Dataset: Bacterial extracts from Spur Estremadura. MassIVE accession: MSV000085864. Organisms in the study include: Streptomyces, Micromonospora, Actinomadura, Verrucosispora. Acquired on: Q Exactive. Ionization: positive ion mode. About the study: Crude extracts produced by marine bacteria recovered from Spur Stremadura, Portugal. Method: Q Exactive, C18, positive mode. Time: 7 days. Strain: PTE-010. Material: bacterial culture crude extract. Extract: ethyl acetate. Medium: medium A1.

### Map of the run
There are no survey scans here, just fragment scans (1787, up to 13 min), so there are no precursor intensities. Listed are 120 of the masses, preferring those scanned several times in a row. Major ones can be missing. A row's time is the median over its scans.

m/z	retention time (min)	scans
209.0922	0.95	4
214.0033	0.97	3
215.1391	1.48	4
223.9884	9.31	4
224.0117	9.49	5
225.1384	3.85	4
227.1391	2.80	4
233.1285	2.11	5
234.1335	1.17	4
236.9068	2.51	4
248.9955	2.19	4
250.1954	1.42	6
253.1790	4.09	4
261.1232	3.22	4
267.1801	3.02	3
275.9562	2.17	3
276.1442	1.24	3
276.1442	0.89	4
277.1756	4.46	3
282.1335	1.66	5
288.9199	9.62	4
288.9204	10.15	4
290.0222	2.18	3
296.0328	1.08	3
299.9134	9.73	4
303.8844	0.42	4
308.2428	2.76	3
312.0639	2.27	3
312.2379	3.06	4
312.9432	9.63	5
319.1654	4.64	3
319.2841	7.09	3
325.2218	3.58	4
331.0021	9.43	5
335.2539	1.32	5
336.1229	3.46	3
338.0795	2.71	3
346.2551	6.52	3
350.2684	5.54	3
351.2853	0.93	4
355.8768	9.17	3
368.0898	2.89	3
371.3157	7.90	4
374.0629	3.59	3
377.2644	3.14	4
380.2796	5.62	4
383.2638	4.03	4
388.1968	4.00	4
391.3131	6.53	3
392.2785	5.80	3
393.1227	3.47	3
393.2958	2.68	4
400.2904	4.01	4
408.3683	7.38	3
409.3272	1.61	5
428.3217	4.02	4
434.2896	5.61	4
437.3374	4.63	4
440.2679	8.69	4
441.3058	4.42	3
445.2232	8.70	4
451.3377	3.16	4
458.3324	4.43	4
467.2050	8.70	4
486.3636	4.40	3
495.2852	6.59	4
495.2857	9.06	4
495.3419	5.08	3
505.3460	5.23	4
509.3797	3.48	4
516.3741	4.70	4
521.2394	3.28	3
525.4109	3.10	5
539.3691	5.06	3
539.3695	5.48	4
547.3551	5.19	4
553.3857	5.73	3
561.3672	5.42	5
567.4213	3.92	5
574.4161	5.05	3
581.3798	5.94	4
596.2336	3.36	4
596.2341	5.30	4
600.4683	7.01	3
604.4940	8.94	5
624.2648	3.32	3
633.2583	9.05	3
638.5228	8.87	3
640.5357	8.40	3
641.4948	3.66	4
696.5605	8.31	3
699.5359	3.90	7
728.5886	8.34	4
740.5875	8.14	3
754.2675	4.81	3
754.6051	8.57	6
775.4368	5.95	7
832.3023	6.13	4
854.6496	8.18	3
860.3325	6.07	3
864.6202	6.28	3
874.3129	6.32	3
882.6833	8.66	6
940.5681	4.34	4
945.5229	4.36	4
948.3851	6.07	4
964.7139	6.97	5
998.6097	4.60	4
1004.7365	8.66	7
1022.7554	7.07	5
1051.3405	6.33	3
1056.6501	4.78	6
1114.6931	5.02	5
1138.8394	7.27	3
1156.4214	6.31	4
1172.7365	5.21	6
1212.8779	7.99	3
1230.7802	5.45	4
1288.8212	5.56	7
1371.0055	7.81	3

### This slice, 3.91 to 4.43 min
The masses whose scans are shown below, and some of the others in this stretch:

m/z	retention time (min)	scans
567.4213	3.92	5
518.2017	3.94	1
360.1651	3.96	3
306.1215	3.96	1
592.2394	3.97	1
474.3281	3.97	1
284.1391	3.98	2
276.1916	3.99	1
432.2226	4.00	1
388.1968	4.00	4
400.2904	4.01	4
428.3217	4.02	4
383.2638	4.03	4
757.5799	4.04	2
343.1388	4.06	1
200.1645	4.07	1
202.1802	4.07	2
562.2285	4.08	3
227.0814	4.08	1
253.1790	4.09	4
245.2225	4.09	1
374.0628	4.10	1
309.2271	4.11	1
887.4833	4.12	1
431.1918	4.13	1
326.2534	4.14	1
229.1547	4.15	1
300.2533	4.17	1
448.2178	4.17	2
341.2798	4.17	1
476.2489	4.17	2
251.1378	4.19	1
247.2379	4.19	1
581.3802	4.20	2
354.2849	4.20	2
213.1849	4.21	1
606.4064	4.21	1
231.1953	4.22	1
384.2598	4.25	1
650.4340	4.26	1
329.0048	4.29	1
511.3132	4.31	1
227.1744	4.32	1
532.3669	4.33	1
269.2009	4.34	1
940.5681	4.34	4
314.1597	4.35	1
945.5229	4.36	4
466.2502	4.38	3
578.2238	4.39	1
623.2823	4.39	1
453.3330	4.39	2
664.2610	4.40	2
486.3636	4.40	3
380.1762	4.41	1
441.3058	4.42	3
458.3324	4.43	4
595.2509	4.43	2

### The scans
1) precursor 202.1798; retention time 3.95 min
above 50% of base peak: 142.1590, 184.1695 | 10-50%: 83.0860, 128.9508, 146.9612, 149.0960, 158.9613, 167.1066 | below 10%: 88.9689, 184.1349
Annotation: Ion C11H24NO2+, likely [M+H]+ of C11H23NO2; structure open.
Structure candidates for C11H23NO2 [M+H]+, most likely first: N-(8-hydroxynonyl)acetamide, CC(=O)NCCCCCCCC(C)O 0.08; N-(9-hydroxynonyl)acetamide, CC(=O)NCCCCCCCCCO 0.06; not listed 0.86
Peak assignments: 83.0860: C6H11+ loss of C5H13NO2; 142.1590: C9H20N+ loss of C2H4O2; 184.1695: C11H22NO+ loss of H2O

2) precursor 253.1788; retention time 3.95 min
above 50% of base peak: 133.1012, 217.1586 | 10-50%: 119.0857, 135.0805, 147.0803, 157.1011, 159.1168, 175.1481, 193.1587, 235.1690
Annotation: Ion C15H25O3+, likely [M+H]+ of C15H24O3; structure open.
Peak assignments: 119.0857: C9H11+ loss of C6H14O3; 133.1012: C10H13+ loss of C5H12O3; 135.0805: C9H11O+ loss of C6H14O2; 157.1011: C12H13+; 159.1168: C12H15+; 175.1481: C13H19+ loss of C2H6O3; 193.1587: C13H21O+ loss of C2H4O2; 217.1586: C15H21O+ loss of 2 H2O; 235.1690: C15H23O2+ loss of H2O

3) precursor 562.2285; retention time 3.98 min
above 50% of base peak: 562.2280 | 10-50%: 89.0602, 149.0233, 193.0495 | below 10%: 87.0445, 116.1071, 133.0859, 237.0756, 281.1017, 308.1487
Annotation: Small ions: 89.0602 C4H9O2+, 87.0445 C4H7O2+. Formula candidates: C28H36NO11+ 0.34.

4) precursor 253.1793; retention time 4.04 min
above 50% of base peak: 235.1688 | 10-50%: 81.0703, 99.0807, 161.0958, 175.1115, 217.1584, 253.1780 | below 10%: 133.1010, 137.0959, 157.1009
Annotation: Ion C15H25O3+, likely [M+H]+ of C15H24O3; structure open.
Peak assignments: 81.0703: C6H9+ loss of C9H16O3; 99.0807: C6H11O+ loss of C9H14O2; 133.1010: C10H13+ loss of C5H12O3; 137.0959: C9H13O+ loss of C6H12O2; 157.1009: C12H13+; 175.1115: C12H15O+; 217.1584: C15H21O+ loss of 2 H2O; 235.1688: C15H23O2+ loss of H2O; 253.1780: precursor

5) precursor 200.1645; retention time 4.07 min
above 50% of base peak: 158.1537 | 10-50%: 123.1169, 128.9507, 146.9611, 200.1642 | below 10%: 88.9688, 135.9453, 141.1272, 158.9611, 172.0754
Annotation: Composition C11H22NO2+; not identified further. Another ion of the same compound would help confirm this.
Peak assignments: 123.1169: C9H15+ loss of C2H7NO2; 141.1272: C9H17O+ loss of C2H5NO; 158.1537: C9H20NO+ loss of C2H2O; 200.1642: precursor

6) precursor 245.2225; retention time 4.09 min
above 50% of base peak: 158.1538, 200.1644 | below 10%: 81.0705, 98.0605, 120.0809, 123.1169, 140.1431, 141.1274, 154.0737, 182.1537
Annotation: Precursor loses C2H7N to 200.1644. Formula candidates: C13H29N2O2+ 0.74. If right, neutral C13H28N2O2, [M+H]+. If C13H29N2O2+: peaks explained: 200.1644 C11H22NO2+, 158.1538 C9H20NO+, 123.1169 C9H15+, 120.0809 C8H10N+.

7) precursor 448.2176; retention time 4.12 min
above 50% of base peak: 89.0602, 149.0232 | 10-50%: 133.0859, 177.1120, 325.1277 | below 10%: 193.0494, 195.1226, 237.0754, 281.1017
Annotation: Ion C20H34NO10+, likely [M+NH4]+ of C20H30O10; structure open. Likely class: Benzene and substituted derivatives.
Structure candidates for C20H30O10 [M+NH4]+, most likely first: O=C(OCCOCCOCCO)c1ccccc1C(=O)OCCOCCOCCO 0.43; O=C(OCCOCCOCCO)c1ccc(C(=O)OCCOCCOCCO)cc1 0.06; O=C(OCCOCCO)c1ccccc1C(=O)OCCOCCOCCOCCO (in silico) 0.05; not listed 0.46
Peak assignments: 89.0602: C4H9O2+; 133.0859: C6H13O3+; 149.0232: C8H5O3+; 177.1120: C8H17O4+; 193.0494: C10H9O4+; 237.0754: C12H13O5+

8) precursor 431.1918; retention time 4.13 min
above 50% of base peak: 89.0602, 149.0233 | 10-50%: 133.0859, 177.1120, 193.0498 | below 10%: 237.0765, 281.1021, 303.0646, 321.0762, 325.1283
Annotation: Elutes with scan 7, and the two masses fit one molecule, C20H30O10, as [M+NH4]+ there and [M+H]+ here. That would make the ion C20H31O10+.
Structure candidates for C20H30O10 [M+H]+, most likely first: O=C(OCCOCCOCCO)c1ccccc1C(=O)OCCOCCOCCO 0.45; O=C(OCCOCCO)c1ccccc1C(=O)OCCOCCOCCOCCO (in silico) 0.05; not listed 0.50
Peak assignments: 89.0602: C4H9O2+; 133.0859: C6H13O3+; 149.0233: C8H5O3+; 177.1120: C8H17O4+; 193.0498: C10H9O4+; 237.0765: C12H13O5+ loss of C8H18O5; 281.1021: C14H17O6+ loss of C6H14O4; 325.1283: C16H21O7+ loss of C4H10O3

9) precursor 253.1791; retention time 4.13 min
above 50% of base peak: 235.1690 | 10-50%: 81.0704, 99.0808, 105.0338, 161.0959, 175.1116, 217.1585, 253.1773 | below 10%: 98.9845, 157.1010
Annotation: Ion C15H25O3+, likely [M+H]+ of C15H24O3; structure open.
Peak assignments: 81.0704: C6H9+ loss of C9H16O3; 99.0808: C6H11O+ loss of C9H14O2; 105.0338: C7H5O+; 157.1010: C12H13+; 175.1116: C12H15O+; 217.1585: C15H21O+ loss of 2 H2O; 235.1690: C15H23O2+ loss of H2O; 253.1773: precursor

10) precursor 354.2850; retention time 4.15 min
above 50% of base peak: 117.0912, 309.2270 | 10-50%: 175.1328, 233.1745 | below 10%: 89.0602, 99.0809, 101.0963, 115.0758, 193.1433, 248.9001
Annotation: Ion C17H40NO6+, likely [M+NH4]+ of C17H36O6; structure open. Likely class: Organooxygen compounds.
Structure candidates for C17H36O6 [M+NH4]+, most likely first: CCOCC(C)OCC(C)OCC(C)OCC(C)OCC(C)O 0.43; CCOC(C)COC(C)COC(C)COC(C)COC(C)CO 0.11; CCOCCCOCCCOCCCOCCCOCCCO (in silico) 0.03; not listed 0.43
Peak assignments: 99.0809: C6H11O+; 115.0758: C6H11O2+; 117.0912: C6H13O2+; 175.1328: C9H19O3+; 309.2270: C15H33O6+ loss of C2H7N

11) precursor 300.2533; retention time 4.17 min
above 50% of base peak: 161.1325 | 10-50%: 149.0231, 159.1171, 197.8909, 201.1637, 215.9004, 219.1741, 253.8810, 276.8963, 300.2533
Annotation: Composition C17H34NO3+; not identified further.
Peak assignments: 159.1171: C12H15+; 161.1325: C12H17+; 201.1637: C15H21+; 219.1741: C15H23O+; 300.2533: precursor

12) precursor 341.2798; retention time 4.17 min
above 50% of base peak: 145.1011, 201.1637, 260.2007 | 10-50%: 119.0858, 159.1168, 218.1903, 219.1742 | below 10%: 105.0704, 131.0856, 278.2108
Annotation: Ion formula probably C19H37N2O3+.
Peak assignments: 105.0704: C8H9+; 119.0858: C9H11+; 131.0856: C10H11+; 145.1011: C11H13+; 159.1168: C12H15+; 260.2007: C17H26NO+; 278.2108: C17H28NO2+

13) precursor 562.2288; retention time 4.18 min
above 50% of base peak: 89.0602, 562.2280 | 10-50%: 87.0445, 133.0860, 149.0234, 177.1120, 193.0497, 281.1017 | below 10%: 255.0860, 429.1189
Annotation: Small ions: 89.0602 C4H9O2+, 87.0445 C4H7O2+. Formula candidates: C28H36NO11+ 0.23.

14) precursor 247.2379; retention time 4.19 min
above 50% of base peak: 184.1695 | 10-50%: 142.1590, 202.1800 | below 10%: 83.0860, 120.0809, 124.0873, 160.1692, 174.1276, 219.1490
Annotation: Precursor loses C2H7N to 202.1800. Formula candidates: C13H31N2O2+ 0.69. If right, neutral C13H30N2O2, [M+H]+. If C13H31N2O2+: peaks explained: 202.1800 C11H24NO2+, 184.1695 C11H22NO+, 142.1590 C9H20N+.

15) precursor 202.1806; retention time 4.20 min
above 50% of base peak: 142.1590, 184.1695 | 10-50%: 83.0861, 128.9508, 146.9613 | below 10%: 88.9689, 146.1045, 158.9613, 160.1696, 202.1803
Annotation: Ion C11H24NO2+, likely [M+H]+ of C11H23NO2; structure open.
Structure candidates for C11H23NO2 [M+H]+, most likely first: N-(8-hydroxynonyl)acetamide, CC(=O)NCCCCCCCC(C)O 0.08; N-(9-hydroxynonyl)acetamide, CC(=O)NCCCCCCCCCO 0.06; not listed 0.86
Peak assignments: 83.0861: C6H11+ loss of C5H13NO2; 142.1590: C9H20N+ loss of C2H4O2; 160.1696: C9H22NO+ loss of C2H2O; 184.1695: C11H22NO+ loss of H2O; 202.1803: precursor

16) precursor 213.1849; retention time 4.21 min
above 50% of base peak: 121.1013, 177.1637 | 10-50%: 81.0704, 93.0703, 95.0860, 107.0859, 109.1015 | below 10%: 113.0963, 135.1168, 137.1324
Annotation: Ion C13H25O2+, likely [M+H]+ of C13H24O2; structure open.
Peak assignments: 81.0704: C6H9+ loss of C7H16O2; 93.0703: C7H9+; 95.0860: C7H11+ loss of C6H14O2; 107.0859: C8H11+; 109.1015: C8H13+ loss of C5H12O2; 113.0963: C7H13O+ loss of C6H12O; 135.1168: C10H15+; 137.1324: C10H17+ loss of C3H8O2; 177.1637: C13H21+ loss of 2 H2O

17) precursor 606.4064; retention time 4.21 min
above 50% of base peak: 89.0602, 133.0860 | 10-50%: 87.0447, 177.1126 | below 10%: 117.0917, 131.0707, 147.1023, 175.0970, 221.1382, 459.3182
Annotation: Ion C27H60NO13+, likely [M+NH4]+ of C27H56O13; structure open. Likely class: Organooxygen compounds.
Peak assignments: 87.0447: C4H7O2+; 89.0602: C4H9O2+; 131.0707: C6H11O3+; 133.0860: C6H13O3+; 175.0970: C8H15O4+; 177.1126: C8H17O4+

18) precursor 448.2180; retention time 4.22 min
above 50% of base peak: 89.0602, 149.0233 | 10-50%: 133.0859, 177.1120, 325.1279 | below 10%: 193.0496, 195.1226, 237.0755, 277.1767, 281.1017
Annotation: Ion C20H34NO10+, likely [M+NH4]+ of C20H30O10; structure open. Likely class: Benzene and substituted derivatives.
Structure candidates for C20H30O10 [M+NH4]+, most likely first: O=C(OCCOCCOCCO)c1ccccc1C(=O)OCCOCCOCCO 0.43; O=C(OCCOCCOCCO)c1ccc(C(=O)OCCOCCOCCO)cc1 0.06; O=C(OCCOCCO)c1ccccc1C(=O)OCCOCCOCCOCCO (in silico) 0.05; not listed 0.46
Peak assignments: 89.0602: C4H9O2+; 133.0859: C6H13O3+; 149.0233: C8H5O3+; 177.1120: C8H17O4+; 193.0496: C10H9O4+; 237.0755: C12H13O5+

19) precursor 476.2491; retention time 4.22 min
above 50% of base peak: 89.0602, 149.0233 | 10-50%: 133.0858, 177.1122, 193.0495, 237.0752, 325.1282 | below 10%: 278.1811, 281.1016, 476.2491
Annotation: Ion C22H38NO10+, likely [M+NH4]+ of C22H34O10; structure open.
Structure candidates for C22H34O10 [M+NH4]+, most likely first: CCOCCOCCOCCOC(=O)c1ccccc1C(=O)OCCOCCOCCO (in silico) 0.07; CCOCCOCCOC(=O)c1ccccc1C(=O)OCCOCCOCCOCCO (in silico) 0.05; not listed 0.88
Peak assignments: 89.0602: C4H9O2+; 133.0858: C6H13O3+; 149.0233: C8H5O3+; 177.1122: C8H17O4+; 193.0495: C10H9O4+; 237.0752: C12H13O5+; 476.2491: precursor

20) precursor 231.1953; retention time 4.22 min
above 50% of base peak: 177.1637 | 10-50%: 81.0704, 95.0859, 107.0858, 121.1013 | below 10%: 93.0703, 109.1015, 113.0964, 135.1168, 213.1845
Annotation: Ion C13H27O3+, likely [M+H]+ of C13H26O3; structure open.
Peak assignments: 81.0704: C6H9+; 93.0703: C7H9+; 95.0859: C7H11+; 107.0858: C8H11+; 109.1015: C8H13+; 113.0964: C7H13O+ loss of C6H14O2; 121.1013: C9H13+; 135.1168: C10H15+; 177.1637: C13H21+ loss of 3 H2O; 213.1845: C13H25O2+ loss of H2O

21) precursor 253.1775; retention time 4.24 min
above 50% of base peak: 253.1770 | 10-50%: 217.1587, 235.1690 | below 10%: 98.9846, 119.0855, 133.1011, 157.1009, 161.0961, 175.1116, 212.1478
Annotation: Composition C13H26NaO3+; not identified further. Another ion of the same compound would help confirm this.

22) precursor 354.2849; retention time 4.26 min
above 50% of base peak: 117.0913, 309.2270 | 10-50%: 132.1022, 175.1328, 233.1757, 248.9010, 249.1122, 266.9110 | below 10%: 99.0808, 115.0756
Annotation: Ion C17H40NO6+, likely [M+NH4]+ of C17H36O6; structure open. Likely class: Organooxygen compounds.
Structure candidates for C17H36O6 [M+NH4]+, most likely first: CCOCC(C)OCC(C)OCC(C)OCC(C)OCC(C)O 0.43; CCOC(C)COC(C)COC(C)COC(C)COC(C)CO 0.11; CCOCCCOCCCOCCCOCCCOCCCO (in silico) 0.03; not listed 0.43
Peak assignments: 99.0808: C6H11O+; 115.0756: C6H11O2+; 117.0913: C6H13O2+; 175.1328: C9H19O3+; 309.2270: C15H33O6+ loss of C2H7N

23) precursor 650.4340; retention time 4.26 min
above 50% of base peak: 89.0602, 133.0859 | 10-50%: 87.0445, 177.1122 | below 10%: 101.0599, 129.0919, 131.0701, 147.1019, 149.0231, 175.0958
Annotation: Ion C29H64NO14+, likely [M+NH4]+ of C29H60O14; structure open. Likely class: Organooxygen compounds.
Peak assignments: 87.0445: C4H7O2+; 89.0602: C4H9O2+; 131.0701: C6H11O3+; 133.0859: C6H13O3+; 175.0958: C8H15O4+; 177.1122: C8H17O4+

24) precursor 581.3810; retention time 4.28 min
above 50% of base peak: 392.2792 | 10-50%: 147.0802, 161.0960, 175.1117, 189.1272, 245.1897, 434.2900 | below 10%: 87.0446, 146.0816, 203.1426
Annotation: Formula candidates: C31H53N2O8+ 0.16.

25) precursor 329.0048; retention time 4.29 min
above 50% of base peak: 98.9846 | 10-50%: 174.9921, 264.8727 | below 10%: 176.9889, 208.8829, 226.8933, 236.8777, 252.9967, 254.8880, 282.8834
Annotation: Likely inorganic or metal-containing ion.

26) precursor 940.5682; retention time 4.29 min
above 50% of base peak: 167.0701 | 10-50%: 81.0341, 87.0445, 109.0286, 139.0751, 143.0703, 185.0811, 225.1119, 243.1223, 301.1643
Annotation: Small ions: 87.0445 C4H7O2+, 81.0341 C5H5O+.

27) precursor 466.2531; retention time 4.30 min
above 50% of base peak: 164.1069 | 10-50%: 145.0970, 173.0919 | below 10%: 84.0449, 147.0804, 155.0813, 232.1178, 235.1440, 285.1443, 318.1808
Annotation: Ion C23H36N3O7+, likely [M+H]+ of C23H35N3O7; structure open.
Peak assignments: 84.0449: C4H6NO+; 145.0970: C6H13N2O2+; 147.0804: C10H11O+; 155.0813: C7H11N2O2+; 164.1069: C10H14NO+; 173.0919: C7H13N2O3+; 232.1178: C10H18NO5+; 235.1440: C13H19N2O2+; 285.1443: C13H21N2O5+ loss of C10H15NO2; 318.1808: C17H24N3O3+ loss of C6H12O4

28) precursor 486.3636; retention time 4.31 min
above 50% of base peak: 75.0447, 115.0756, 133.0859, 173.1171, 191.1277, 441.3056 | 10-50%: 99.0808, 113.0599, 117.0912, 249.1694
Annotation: Ion formula probably C23H52NO9+.
Peak assignments: 75.0447: C3H7O2+; 99.0808: C6H11O+; 113.0599: C6H9O2+; 115.0756: C6H11O2+; 117.0912: C6H13O2+; 133.0859: C6H13O3+; 173.1171: C9H17O3+; 191.1277: C9H19O4+; 249.1694: C12H25O5+; 441.3056: C21H45O9+ loss of C2H7N

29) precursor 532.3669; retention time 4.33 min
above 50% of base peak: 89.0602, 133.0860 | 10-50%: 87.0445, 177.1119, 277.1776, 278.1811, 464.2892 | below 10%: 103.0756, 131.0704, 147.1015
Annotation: Ion C24H54NO11+, likely [M+NH4]+ of C24H50O11; structure open. Likely class: Organooxygen compounds.
Structure candidates for C24H50O11 [M+NH4]+, most likely first: CC(CO)OCC(C)OCC(C)OCC(C)OCCOCCOCCOCCOCCOCCO (in silico) 0.08; CCCCOCCOCCOCCOCCOCCOCCOCCOCCOCCOCCO 0.08; CCC(C)OCCOCCOCCOCCOCCOCCOCCOCCOCCOCCO 0.04; not listed 0.80
Peak assignments: 87.0445: C4H7O2+; 89.0602: C4H9O2+; 103.0756: C5H11O2+; 131.0704: C6H11O3+; 133.0860: C6H13O3+; 147.1015: C7H15O3+; 177.1119: C8H17O4+

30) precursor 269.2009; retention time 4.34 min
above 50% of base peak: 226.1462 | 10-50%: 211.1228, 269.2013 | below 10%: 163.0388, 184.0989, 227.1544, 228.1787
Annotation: Ion C18H25N2+, likely [M+H]+ of C18H24N2; structure open.
Structure candidates for C18H24N2 [M+H]+, most likely first: 4-N-phenyl-1-N,4-N-di(propan-2-yl)benzene-1,4-diamine, CC(C)Nc1ccc(N(c2ccccc2)C(C)C)cc1 0.22; N-propan-2-yl-4-[4-(propan-2-ylamino)phenyl]aniline, CC(C)Nc1ccc(-c2ccc(NC(C)C)cc2)cc1 0.03; not listed 0.75
Peak assignments: 211.1228: C14H15N2+ loss of C4H10; 226.1462: C15H18N2+•; 269.2013: precursor

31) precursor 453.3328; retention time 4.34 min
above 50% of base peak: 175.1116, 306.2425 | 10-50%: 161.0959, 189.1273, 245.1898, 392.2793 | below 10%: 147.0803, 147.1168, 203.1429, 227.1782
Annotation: Formula candidates: C25H45N2O5+ 0.60. If C25H45N2O5+: fragments: 392.2793 C23H38NO4+, 306.2425 C19H32NO2+, 245.1898 C17H25O+, 203.1429 C14H19O+, 189.1273 C13H17O+, 175.1116 C12H15O+, 161.0959 C11H13O+, 147.0803 C10H11O+.

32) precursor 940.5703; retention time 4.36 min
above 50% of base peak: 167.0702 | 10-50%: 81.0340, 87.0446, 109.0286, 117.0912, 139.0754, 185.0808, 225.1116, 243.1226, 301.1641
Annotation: Small ions: 87.0446 C4H7O2+, 81.0340 C5H5O+.

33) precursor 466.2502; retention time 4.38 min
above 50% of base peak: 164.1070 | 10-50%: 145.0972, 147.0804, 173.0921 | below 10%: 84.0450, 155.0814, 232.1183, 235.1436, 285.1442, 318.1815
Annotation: Small ions: 173.0921 C7H13N2O3+, 145.0972 C6H13N2O2+, 84.0450 C4H6NO+. Formula candidates: C18H36N5O9+ 0.23.

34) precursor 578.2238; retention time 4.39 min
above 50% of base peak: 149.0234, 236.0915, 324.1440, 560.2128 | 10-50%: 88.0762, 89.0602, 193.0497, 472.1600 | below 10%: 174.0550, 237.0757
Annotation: Ion C28H36NO12+, likely [M+H]+ of C28H35NO12; structure open. Likely class: Benzene and substituted derivatives.
Peak assignments: 88.0762: C4H10NO+; 89.0602: C4H9O2+; 149.0234: C8H5O3+; 174.0550: C10H8NO2+; 193.0497: C10H9O4+; 236.0915: C12H14NO4+; 237.0757: C12H13O5+; 324.1440: C16H22NO6+; 472.1600: C24H26NO9+ loss of C4H10O3; 560.2128: C28H34NO11+ loss of H2O

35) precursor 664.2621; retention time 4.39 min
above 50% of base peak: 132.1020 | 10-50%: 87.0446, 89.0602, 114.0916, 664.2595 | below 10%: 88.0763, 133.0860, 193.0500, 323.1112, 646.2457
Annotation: Small ions: 89.0602 C4H9O2+, 88.0763 C4H10NO+, 87.0446 C4H7O2+. Formula candidates: C32H42NO14+ 0.26.

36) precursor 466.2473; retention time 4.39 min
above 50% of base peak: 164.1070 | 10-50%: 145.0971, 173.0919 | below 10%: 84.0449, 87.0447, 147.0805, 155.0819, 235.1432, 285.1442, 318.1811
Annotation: Small ions: 173.0919 C7H13N2O3+, 145.0971 C6H13N2O2+, 87.0447 C4H7O2+, 84.0449 C4H6NO+.

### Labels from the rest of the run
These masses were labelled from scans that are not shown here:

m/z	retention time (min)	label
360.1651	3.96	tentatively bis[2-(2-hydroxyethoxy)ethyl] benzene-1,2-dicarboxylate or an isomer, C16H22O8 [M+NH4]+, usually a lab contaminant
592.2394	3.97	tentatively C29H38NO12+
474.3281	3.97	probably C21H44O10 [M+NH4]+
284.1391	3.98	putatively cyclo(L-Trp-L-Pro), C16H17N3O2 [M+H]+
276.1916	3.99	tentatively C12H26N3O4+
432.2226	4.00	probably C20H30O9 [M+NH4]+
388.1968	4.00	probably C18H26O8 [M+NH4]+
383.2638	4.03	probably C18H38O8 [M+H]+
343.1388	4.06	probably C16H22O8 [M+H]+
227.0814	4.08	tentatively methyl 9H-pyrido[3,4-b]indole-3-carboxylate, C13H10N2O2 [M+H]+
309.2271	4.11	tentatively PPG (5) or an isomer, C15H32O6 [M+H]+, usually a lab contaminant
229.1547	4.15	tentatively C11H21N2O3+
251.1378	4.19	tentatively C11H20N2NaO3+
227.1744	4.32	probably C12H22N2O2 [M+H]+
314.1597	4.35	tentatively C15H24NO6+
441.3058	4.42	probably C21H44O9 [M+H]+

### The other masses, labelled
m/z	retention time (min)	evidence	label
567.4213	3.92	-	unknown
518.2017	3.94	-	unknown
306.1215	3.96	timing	probably [M+Na]+ of the molecule that gives 284.1391 (putatively cyclo(L-Trp-L-Pro))
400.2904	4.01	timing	probably [M+NH4]+ of the molecule that gives 383.2638 (C18H38O8)
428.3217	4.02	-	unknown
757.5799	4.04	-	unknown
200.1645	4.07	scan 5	probably C11H22NO2+
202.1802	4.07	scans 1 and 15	probably C11H23NO2 [M+H]+
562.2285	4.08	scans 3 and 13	unknown
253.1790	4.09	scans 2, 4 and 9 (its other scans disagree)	probably C15H24O3 [M+H]+
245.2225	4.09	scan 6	unknown
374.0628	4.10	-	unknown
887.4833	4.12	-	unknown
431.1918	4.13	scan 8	probably C20H30O10 [M+H]+
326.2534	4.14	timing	probably [M+NH4]+ of the molecule that gives 309.2271 (tentatively PPG (5) or an isomer), usually a lab contaminant
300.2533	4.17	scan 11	C17H34NO3+
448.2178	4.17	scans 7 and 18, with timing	probably [M+NH4]+ of the molecule that gives 431.1918 (C20H30O10)
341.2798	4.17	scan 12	tentatively C19H37N2O3+
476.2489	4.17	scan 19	probably C22H34O10 [M+NH4]+
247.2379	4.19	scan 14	unknown
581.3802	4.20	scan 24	unknown
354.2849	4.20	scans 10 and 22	probably C17H36O6 [M+NH4]+
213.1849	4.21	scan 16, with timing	probably [M+H-H2O]+ of the molecule that gives 231.1953 (C13H26O3)
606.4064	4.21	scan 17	probably C27H56O13 [M+NH4]+
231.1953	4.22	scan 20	probably C13H26O3 [M+H]+
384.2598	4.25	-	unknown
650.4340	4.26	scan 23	probably C29H60O14 [M+NH4]+
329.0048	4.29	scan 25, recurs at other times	probably an inorganic or metal-containing ion (perhaps background, or a peak's tail)
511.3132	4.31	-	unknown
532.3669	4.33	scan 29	probably C24H50O11 [M+NH4]+
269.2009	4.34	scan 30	probably C18H24N2 [M+H]+
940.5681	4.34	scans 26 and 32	unknown
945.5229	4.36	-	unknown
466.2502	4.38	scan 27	probably C23H35N3O7 [M+H]+
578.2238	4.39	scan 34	probably C28H35NO12 [M+H]+
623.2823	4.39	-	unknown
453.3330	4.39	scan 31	unknown
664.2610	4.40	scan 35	unknown
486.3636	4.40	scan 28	tentatively C23H52NO9+
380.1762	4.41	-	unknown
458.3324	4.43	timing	probably [M+NH4]+ of the molecule that gives 441.3058 (C21H44O9)
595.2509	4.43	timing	probably [M+NH4]+ of the molecule that gives 578.2238 (C28H35NO12)

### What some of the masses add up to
- At 3.98 min, 2 masses probably come from one molecule, putatively cyclo(L-Trp-L-Pro) (C16H17N3O2): 284.1391 [M+H]+ and 306.1215 [M+Na]+.
- At 4.03 min, 2 masses probably come from one molecule, C18H38O8: 383.2638 [M+H]+ and 400.2904 [M+NH4]+.
- At 4.11 min, 2 masses probably come from one molecule, tentatively PPG (5) or an isomer (C15H32O6), usually a lab contaminant: 309.2271 [M+H]+ and 326.2534 [M+NH4]+.
- At 4.13 min, 2 masses probably come from one molecule, C20H30O10: 431.1918 [M+H]+ and 448.2178 [M+NH4]+.
- At 4.22 min, 2 masses probably come from one molecule, C13H26O3: 231.1953 [M+H]+ and 213.1849 [M+H-H2O]+.
- At 4.39 min, 2 masses probably come from one molecule, C28H35NO12: 578.2238 [M+H]+ and 595.2509 [M+NH4]+.
- At 4.42 min, 2 masses probably come from one molecule, C21H44O9: 441.3058 [M+H]+ and 458.3324 [M+NH4]+.